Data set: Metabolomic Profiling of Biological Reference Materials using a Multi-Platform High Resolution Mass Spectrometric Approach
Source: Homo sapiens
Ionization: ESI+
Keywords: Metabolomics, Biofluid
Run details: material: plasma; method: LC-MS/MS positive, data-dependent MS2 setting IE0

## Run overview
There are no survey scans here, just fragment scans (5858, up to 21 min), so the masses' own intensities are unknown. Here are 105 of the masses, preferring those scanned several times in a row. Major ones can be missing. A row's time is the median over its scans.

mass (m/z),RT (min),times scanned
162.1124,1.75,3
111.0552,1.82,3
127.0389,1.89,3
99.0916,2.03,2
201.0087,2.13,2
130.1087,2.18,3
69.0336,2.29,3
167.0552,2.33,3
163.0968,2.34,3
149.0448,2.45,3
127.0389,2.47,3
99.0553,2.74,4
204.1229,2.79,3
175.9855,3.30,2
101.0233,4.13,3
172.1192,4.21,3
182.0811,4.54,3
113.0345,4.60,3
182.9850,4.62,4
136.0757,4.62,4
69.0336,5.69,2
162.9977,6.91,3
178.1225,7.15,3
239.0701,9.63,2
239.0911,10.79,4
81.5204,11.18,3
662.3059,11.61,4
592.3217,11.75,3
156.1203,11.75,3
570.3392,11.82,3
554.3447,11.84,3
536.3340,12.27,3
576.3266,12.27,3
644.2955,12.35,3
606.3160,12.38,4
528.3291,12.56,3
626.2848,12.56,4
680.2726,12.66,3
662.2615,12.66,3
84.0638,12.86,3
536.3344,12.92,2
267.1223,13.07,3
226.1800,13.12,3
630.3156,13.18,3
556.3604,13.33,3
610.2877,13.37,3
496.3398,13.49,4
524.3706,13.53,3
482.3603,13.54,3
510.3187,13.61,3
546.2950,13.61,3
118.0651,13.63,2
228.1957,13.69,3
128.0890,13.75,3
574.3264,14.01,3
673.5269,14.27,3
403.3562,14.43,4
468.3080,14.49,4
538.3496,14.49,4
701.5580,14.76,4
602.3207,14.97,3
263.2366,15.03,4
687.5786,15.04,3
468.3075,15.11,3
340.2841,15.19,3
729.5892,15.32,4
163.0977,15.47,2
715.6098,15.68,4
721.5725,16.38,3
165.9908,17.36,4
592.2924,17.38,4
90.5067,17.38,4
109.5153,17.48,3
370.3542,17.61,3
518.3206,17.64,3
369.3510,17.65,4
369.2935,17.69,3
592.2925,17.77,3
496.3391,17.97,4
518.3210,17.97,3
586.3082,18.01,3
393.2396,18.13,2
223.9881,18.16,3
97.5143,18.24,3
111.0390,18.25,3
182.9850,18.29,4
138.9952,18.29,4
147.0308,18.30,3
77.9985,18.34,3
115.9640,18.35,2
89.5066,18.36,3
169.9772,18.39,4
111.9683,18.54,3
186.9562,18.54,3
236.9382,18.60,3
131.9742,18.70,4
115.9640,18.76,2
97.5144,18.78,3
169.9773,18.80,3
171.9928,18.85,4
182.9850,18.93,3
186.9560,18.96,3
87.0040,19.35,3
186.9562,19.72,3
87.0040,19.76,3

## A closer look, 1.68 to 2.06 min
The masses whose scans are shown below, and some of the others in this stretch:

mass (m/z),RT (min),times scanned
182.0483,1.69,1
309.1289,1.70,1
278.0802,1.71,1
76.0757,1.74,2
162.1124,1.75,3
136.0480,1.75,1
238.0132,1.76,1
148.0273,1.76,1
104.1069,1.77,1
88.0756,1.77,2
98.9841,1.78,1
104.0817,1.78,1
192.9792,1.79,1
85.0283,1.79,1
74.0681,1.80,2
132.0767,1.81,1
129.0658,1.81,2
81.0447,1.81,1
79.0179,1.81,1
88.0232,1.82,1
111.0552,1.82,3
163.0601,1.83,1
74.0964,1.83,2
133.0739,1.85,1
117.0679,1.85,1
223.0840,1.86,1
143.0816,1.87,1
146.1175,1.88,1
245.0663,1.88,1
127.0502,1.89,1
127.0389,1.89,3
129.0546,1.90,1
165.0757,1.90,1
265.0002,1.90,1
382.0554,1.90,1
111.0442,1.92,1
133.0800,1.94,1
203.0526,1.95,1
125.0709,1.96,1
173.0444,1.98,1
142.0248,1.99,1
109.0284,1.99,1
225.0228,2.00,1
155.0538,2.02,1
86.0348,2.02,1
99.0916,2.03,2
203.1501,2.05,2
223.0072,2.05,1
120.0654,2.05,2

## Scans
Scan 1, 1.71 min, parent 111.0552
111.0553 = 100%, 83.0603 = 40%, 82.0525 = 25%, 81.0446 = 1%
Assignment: [M+H]+ of C5H6N2O, probably Imidazole-4-acetaldehyde, O=CCc1c[nH]cn1.
Ranked candidates for C5H6N2O [M+H]+:
Imidazole-4-acetaldehyde, O=CCc1c[nH]cn1: 0.82
none of these: 0.18
Annotated peaks:
111.0553 C5H7N2O+ precursor
83.0603 C4H7N2+ (loss of CO)

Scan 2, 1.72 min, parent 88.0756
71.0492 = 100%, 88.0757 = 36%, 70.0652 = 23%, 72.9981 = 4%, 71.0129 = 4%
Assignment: [M+H]+ of C4H9NO, probably 4-Aminobutanal, NCCCC=O.
Ranked candidates for C4H9NO [M+H]+:
4-Aminobutanal, NCCCC=O: 0.74
Butyramide, CCCC(N)=O: 0.04
none of these: 0.22
Annotated peaks:
88.0757 C4H10NO+ precursor
71.0492 C4H7O+ (loss of NH3)
70.0652 C4H8N+ (loss of H2O)

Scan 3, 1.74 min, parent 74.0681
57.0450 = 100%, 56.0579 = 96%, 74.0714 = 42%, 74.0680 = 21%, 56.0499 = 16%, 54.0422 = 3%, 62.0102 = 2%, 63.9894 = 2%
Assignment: Composition C4H9O+; not identified further. The selected precursor is its M+1 isotope peak.

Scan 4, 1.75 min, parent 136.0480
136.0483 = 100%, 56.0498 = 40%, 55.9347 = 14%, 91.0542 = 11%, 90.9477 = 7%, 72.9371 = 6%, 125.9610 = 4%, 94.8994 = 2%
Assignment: Likely inorganic or metal-containing ion. A better scan would help confirm this.

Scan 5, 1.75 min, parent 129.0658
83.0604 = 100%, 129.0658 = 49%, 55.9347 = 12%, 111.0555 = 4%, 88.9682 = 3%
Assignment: C5H9N2O2+; most likely C5H8N2O2 as [M+H]+. No structure assigned.
Ranked candidates for C5H8N2O2 [M+H]+:
2-(1H-imidazol-5-yl)ethane-1,1-diol, OC(O)Cc1cnc[nH]1: 0.50
none of these: 0.50
Annotated peaks:
129.0658 C5H9N2O2+ precursor
111.0555 C5H7N2O+ (loss of H2O)
83.0604 C4H7N2+ (loss of CH2O2)

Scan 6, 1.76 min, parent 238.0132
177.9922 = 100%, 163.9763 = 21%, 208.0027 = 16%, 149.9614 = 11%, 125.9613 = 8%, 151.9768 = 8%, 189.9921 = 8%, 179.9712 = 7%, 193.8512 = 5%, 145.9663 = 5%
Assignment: Likely inorganic or metal-containing ion.

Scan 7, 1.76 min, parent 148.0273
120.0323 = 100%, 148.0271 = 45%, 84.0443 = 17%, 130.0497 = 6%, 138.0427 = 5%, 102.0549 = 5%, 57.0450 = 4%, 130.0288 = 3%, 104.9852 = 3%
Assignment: Mass differences fit CO to 120.0323. Low-mass fragments fit 84.0443 C4H6NO+. No formula scored well. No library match.

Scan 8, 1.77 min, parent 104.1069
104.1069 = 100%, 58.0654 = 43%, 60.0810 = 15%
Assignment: Composition C5H14NO+; not identified further. Class: Organonitrogen compounds.
Annotated peaks:
104.1069 C5H14NO+ precursor
60.0810 C3H10N+ (loss of C2H4O)
58.0654 C3H8N+ (loss of C2H6O)

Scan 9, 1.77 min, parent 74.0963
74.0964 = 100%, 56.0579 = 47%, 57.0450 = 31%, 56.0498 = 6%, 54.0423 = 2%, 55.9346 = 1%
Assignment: Composition C4H12N+; not identified further.

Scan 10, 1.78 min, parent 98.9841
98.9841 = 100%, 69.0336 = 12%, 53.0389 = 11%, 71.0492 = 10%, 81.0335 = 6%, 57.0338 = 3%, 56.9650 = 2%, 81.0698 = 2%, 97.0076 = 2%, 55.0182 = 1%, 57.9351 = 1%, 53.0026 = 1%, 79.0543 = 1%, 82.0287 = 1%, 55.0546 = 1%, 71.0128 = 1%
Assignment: No formula scored well. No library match.

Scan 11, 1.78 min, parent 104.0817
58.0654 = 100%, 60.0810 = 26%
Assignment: C3H10N3O+; most likely C3H9N3O as [M+H]+. No structure assigned.

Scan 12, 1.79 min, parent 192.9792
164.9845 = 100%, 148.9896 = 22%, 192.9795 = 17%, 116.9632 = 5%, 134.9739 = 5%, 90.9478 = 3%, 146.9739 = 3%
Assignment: Likely inorganic or metal-containing ion.

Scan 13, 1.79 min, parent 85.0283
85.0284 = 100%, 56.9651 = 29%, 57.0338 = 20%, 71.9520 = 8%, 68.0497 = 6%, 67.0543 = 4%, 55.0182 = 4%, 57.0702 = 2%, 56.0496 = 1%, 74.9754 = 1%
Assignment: C4H5O2+; most likely C4H4O2 as [M+H]+. No structure assigned.

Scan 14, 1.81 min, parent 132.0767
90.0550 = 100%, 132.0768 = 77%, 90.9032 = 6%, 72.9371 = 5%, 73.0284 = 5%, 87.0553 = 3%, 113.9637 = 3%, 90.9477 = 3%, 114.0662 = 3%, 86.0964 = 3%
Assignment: Tentatively Creatine, CN(CC(=O)O)C(=N)N (C4H9N3O2, [M+H]+).
Ranked candidates for C4H9N3O2 [M+H]+:
Creatine, CN(CC(=O)O)C(=N)N: 0.63
2-carbamimidamidopropanoic acid, CC(NC(=N)N)C(=O)O: 0.05
none of these: 0.32
Annotated peaks:
132.0768 C4H10N3O2+ precursor
90.0550 C3H8NO2+ (loss of CH2N2)
73.0284 C3H5O2+ (loss of CH5N3)

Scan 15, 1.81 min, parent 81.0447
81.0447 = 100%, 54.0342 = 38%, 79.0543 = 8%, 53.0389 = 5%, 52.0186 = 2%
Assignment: C4H5N2+; most likely C4H4N2 as [M+H]+. No structure assigned.
Ranked candidates for C4H4N2 [M+H]+:
Pyrazine, c1cnccn1: 0.28
Pyrimidine, c1cncnc1: 0.16
Pyridazine, c1ccnnc1: 0.05
none of these: 0.51
Annotated peaks:
81.0447 C4H5N2+ precursor
54.0342 C3H4N+ (loss of HCN)
52.0186 C3H2N+ (loss of CH3N)

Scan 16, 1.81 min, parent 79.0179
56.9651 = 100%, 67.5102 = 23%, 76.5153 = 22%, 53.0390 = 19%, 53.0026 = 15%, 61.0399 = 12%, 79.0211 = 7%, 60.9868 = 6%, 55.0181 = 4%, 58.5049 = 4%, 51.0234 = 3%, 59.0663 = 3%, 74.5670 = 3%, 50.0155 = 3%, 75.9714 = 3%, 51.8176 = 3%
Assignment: Ion formula probably C5H3O+. May be an in-source fragment. Some main peaks are unassigned, so the spectrum may be mixed.

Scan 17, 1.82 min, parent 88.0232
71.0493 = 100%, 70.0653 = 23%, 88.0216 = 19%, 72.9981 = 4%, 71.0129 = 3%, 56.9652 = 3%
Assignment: No formula scored well. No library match.

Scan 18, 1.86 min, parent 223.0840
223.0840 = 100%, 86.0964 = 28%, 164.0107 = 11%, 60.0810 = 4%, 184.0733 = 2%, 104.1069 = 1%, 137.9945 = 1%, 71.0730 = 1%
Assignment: C7H16N2O4P+; most likely C7H16N2O4P as [M]+. No structure assigned.
Ranked candidates for C7H16N2O4P [M]+:
C[N+](C)(C)CCOP(=O)(O)OCC#N (in silico): 0.23
none of these: 0.77
Annotated peaks:
223.0840 C7H16N2O4P+ precursor
184.0733 C5H15NO4P+ (loss of C2HN)
164.0107 C4H7NO4P+ (loss of C3H9N)
86.0964 C5H12N+
60.0810 C3H10N+

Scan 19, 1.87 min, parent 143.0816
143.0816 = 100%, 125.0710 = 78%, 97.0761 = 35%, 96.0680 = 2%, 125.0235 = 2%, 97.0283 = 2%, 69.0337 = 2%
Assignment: C6H11N2O2+; most likely C6H10N2O2 as [M+H]+. No structure assigned.
Ranked candidates for C6H10N2O2 [M+H]+:
[5-(hydrazinylmethyl)furan-2-yl]methanol, NNCc1ccc(CO)o1: 0.10
1-(1-methylimidazol-4-yl)ethane-1,2-diol, Cn1cnc(C(O)CO)c1: 0.09
none of these: 0.81
Annotated peaks:
143.0816 C6H11N2O2+ precursor
125.0710 C6H9N2O+ (loss of H2O)
97.0761 C5H9N2+ (loss of CH2O2)

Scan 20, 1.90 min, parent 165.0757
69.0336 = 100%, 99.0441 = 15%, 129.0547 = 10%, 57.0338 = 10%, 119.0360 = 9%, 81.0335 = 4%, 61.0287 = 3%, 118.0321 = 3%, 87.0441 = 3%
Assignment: C6H13O5+; most likely C6H12O5 as [M+H]+. No structure assigned.
Ranked candidates for C6H12O5 [M+H]+:
2-[(1R)-1,2-dihydroxyethyl]oxolane-3,4-diol, OCC(O)C1OCC(O)C1O: 0.10
Arabino-2-deoxyhexose, OCC1OC(O)CC(O)C1O: 0.10
2,4-bis(hydroxymethyl)-1,3-dioxan-5-ol, OCC1OCC(O)C(CO)O1: 0.04
none of these: 0.76
Annotated peaks:
129.0547 C6H9O3+ (loss of 2 H2O)
99.0441 C5H7O2+
81.0335 C5H5O+
69.0336 C4H5O+
57.0338 C3H5O+

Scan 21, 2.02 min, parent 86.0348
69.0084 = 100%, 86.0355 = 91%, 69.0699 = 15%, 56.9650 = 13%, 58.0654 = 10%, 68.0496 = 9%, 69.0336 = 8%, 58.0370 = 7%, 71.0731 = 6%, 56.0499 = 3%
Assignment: C2H4N3O+; most likely C2H3N3O as [M+H]+. No structure assigned.
Ranked candidates for C2H3N3O [M+H]+:
N=c1cn[nH]o1: 0.17
cyanourea, N#CNC(N)=O: 0.03
none of these: 0.80
Annotated peaks:
86.0355 C2H4N3O+ precursor
69.0084 C2HN2O+ (loss of NH3)

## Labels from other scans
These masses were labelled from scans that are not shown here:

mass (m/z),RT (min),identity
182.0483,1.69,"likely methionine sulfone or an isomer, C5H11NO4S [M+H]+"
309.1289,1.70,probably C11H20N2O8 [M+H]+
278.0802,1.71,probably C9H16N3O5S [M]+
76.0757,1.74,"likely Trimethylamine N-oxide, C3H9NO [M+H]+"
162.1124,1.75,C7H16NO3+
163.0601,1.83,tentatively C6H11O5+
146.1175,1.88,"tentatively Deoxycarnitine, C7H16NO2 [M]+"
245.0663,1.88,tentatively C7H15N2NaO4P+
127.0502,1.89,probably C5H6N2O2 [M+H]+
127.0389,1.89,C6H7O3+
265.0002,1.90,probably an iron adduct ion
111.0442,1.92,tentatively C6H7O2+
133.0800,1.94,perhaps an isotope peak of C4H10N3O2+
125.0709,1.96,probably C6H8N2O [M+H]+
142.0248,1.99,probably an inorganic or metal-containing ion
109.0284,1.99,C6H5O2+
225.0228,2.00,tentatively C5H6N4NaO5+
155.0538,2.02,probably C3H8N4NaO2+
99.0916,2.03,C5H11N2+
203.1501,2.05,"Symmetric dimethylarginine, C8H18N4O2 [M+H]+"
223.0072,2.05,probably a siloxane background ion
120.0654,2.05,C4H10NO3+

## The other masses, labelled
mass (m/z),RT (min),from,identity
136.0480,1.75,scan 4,probably an inorganic or metal-containing ion
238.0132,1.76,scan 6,probably an inorganic or metal-containing ion
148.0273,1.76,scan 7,no label
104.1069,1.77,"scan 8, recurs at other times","C5H14NO+ (perhaps background, or a peak's tail)"
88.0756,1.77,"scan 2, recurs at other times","likely 4-Aminobutanal, C4H9NO [M+H]+ (perhaps background, or a peak's tail)"
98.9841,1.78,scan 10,no label
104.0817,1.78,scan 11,probably C3H9N3O [M+H]+
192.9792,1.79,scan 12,probably an inorganic or metal-containing ion
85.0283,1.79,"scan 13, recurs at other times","probably C4H4O2 [M+H]+ (perhaps background, or a peak's tail)"
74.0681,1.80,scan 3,perhaps an isotope peak of C4H9O+
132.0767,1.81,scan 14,"tentatively Creatine, C4H9N3O2 [M+H]+"
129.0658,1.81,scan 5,probably C5H8N2O2 [M+H]+
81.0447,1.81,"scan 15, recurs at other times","probably C4H4N2 [M+H]+ (perhaps background, or a peak's tail)"
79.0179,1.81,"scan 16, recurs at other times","tentatively C5H3O+ (the spectrum may be mixed) (perhaps background, or a peak's tail)"
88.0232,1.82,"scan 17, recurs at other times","no label (perhaps background, or a peak's tail)"
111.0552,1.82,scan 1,"likely Imidazole-4-acetaldehyde, C5H6N2O [M+H]+"
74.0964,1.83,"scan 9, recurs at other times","probably C4H12N+ (perhaps background, or a peak's tail)"
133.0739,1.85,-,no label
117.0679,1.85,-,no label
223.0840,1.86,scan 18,probably C7H16N2O4P [M]+
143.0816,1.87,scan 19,probably C6H10N2O2 [M+H]+
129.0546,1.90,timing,probably [M+H-2H2O]+ of the molecule that gives 165.0757 (C6H12O5)
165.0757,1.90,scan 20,probably C6H12O5 [M+H]+
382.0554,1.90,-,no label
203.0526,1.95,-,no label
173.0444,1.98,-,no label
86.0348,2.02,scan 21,probably C2H3N3O [M+H]+

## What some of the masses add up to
- At 1.90 min, 2 masses probably come from one molecule, C6H12O5: 165.0757 [M+H]+ and 129.0546 [M+H-2H2O]+.